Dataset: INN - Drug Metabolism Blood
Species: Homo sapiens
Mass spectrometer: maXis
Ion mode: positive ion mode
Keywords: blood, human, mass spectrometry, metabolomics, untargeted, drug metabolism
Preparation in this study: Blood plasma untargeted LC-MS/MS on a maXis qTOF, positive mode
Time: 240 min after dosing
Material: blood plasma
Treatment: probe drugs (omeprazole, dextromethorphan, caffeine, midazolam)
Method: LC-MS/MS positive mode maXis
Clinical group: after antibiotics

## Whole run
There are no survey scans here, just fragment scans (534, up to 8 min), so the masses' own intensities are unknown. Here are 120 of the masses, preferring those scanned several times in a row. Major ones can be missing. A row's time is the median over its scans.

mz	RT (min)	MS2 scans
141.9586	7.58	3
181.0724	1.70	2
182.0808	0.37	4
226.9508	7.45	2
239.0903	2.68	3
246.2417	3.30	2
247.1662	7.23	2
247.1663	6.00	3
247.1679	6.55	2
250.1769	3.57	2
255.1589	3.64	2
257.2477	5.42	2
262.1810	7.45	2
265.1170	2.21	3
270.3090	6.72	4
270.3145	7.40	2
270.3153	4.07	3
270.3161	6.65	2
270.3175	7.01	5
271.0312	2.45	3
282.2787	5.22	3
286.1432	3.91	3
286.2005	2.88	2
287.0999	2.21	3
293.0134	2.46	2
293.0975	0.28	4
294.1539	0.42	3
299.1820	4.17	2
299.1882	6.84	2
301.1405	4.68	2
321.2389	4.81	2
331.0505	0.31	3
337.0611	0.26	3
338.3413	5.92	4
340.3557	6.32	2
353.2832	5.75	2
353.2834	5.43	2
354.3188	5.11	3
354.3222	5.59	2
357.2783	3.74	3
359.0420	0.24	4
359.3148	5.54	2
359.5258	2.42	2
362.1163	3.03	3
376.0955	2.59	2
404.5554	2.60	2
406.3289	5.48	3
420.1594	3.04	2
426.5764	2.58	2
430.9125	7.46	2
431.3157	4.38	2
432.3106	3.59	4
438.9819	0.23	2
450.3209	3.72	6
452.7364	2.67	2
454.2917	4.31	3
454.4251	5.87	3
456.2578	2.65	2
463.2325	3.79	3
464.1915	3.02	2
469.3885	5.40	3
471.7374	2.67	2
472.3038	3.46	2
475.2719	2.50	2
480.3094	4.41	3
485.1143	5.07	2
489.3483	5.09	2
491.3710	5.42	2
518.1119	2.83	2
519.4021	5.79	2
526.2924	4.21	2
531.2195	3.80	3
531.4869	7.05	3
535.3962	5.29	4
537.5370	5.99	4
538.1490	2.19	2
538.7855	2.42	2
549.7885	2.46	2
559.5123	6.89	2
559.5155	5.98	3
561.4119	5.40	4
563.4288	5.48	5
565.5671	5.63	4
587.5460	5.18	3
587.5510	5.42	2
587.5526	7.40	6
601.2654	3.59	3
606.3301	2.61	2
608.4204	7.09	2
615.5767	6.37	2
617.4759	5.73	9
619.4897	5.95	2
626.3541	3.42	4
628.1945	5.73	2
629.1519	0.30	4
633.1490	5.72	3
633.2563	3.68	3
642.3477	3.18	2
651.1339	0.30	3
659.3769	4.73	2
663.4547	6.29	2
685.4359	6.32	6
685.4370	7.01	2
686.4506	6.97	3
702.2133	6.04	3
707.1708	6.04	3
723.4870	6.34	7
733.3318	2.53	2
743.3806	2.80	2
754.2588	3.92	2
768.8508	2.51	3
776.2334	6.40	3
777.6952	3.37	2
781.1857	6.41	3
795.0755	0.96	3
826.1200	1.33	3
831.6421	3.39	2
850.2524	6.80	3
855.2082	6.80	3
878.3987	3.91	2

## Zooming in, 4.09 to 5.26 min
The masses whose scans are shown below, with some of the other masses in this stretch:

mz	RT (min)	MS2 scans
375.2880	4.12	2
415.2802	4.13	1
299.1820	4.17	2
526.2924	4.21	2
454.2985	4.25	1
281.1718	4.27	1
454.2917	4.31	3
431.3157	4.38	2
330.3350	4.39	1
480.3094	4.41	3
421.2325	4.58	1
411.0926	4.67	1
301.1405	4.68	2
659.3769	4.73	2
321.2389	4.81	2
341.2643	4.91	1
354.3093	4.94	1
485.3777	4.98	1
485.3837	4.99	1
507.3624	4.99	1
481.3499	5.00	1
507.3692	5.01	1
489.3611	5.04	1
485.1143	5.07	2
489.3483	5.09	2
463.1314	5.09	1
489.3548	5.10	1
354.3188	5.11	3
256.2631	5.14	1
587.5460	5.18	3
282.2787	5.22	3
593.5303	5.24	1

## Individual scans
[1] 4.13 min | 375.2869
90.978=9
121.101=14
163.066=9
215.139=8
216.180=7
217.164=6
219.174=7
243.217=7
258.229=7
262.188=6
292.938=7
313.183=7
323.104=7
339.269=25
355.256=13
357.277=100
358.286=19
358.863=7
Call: Tentative composition C24H39O3+. (p = 0.88).
Peak formulas, by exact mass:
  357.277 C24H37O2+ loss of H2O
  339.269 C24H35O+ loss of 2 H2O
  219.174 C15H23O+
  121.101 C9H13+

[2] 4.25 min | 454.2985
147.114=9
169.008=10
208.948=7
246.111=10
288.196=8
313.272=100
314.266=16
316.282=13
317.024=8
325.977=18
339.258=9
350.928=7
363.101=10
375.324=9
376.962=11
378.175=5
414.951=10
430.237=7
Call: Tentatively the lipid LPE 16:0 (C21H44NO7P, [M+H]+). A better scan would help confirm this. (p = 0.66).
Peak formulas, by exact mass:
  316.282 C18H38NO3+
  314.266 C18H36NO3+
  313.272 C19H37O3+
  288.196 C18H26NO2+

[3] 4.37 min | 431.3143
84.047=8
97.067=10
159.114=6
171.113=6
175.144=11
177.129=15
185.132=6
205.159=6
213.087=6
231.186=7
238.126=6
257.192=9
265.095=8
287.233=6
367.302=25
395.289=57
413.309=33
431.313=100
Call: Tentative composition C27H43O4+.

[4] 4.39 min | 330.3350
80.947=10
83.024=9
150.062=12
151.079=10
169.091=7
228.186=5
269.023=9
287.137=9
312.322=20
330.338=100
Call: Tentative composition C20H44NO2+. A better scan would help confirm this.

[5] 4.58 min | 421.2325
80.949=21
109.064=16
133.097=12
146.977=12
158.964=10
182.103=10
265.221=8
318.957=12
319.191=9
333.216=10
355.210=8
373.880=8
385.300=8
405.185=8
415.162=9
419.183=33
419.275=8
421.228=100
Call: Tentative composition C18H39NaO7P+. A better scan would help confirm this.

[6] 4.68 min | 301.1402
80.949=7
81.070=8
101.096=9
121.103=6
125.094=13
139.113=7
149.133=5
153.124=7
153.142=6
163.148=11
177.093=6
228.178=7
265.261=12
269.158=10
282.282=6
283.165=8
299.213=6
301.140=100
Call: Tentative composition C16H22NaO4+. A better scan would help confirm this. (p = 0.78).
Peak formulas, by exact mass:
  301.140 C16H22NaO4+ precursor
  177.093 C11H13O2+
  163.148 C12H19+
  153.124 C8H18NaO+
  149.133 C11H17+
  139.113 C9H15O+
  125.094 C6H14NaO+
  121.103 C9H13+
  101.096 C6H13O+
  81.070 C6H9+
Chance of each structure for C16H22O4 [M+Na]+:
  Dibutyl phthalate, CCCCOC(=O)c1ccccc1C(=O)OCCCC (13%)
  Diisobutyl phthalate, CC(C)COC(=O)c1ccccc1C(=O)OCC(C)C (3%)
  other (84%)

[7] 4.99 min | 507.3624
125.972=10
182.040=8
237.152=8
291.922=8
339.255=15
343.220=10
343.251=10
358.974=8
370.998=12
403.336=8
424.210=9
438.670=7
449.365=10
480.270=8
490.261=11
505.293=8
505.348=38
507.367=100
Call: Tentative composition C28H52NaO6+. A better scan would help confirm this.

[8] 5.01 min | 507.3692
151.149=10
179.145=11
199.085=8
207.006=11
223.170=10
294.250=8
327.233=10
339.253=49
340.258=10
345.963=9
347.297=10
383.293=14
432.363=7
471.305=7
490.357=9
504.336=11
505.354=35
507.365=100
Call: Tentative composition C28H52NaO6+. A better scan would help confirm this.

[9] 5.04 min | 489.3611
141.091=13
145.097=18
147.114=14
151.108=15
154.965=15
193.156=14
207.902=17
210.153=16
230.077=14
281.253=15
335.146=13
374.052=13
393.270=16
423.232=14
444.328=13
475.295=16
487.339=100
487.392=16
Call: Ion formula C30H49O5+; adduct and structure open. A better scan would help confirm this.

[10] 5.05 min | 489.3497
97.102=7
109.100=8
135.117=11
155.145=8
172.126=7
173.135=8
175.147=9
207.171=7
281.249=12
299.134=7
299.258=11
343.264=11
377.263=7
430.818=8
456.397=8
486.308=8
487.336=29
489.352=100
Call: Tentative composition C28H50NaO5+. This ion alone may not settle the call.

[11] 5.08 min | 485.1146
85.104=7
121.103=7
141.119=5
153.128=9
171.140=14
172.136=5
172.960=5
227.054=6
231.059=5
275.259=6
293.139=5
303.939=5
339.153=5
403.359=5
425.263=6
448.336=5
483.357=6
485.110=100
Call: Tentative composition C23H21F3N2NaO3S+. This ion alone may not settle the call.

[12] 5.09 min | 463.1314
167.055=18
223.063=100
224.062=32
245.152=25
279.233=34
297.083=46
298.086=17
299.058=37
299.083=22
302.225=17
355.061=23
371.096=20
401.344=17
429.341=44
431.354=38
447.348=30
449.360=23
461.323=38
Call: Tentative composition C23H22F3N2O3S+. A better scan would help confirm this. (p = 0.86).
Peak formulas, by exact mass:
  167.055 C6H12FO2S+

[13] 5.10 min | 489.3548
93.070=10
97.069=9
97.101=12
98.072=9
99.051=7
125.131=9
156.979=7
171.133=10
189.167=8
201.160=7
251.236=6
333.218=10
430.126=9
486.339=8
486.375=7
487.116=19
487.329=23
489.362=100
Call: Tentative composition C30H49O5+. A better scan would help confirm this.

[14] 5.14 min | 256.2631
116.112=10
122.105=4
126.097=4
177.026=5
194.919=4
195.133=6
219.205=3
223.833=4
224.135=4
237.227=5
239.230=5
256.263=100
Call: Tentative composition C16H34NO+. A better scan would help confirm this.

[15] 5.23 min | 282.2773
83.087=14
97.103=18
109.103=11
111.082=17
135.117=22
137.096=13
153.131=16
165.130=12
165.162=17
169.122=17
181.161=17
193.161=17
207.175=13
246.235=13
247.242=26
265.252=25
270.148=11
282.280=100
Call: Tentative composition C18H36NO+.

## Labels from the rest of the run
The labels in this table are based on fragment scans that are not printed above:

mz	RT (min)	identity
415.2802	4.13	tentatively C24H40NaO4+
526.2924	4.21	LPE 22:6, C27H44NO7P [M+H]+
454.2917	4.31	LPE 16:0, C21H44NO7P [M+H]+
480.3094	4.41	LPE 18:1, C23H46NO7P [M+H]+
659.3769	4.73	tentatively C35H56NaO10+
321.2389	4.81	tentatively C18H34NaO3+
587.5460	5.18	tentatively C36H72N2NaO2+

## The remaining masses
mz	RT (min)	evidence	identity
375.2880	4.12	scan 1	tentatively C24H39O3+
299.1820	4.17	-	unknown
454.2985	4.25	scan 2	tentatively LPE 16:0, C21H44NO7P [M+H]+
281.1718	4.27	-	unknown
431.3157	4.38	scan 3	tentatively C27H43O4+
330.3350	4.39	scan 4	tentatively C20H44NO2+
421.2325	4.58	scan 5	tentatively C18H39NaO7P+
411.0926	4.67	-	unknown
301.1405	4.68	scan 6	tentatively C16H22NaO4+
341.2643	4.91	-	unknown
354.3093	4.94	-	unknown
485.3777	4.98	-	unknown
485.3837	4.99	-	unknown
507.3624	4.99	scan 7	tentatively C28H52NaO6+
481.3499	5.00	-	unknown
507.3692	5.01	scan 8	tentatively C28H52NaO6+
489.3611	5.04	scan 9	probably C30H49O5+
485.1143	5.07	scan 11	tentatively C23H21F3N2NaO3S+
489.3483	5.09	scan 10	tentatively C28H50NaO5+
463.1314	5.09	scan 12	tentatively C23H22F3N2O3S+
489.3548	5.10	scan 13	tentatively C30H49O5+
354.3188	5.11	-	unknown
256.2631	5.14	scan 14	tentatively C16H34NO+
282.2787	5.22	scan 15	tentatively C18H36NO+
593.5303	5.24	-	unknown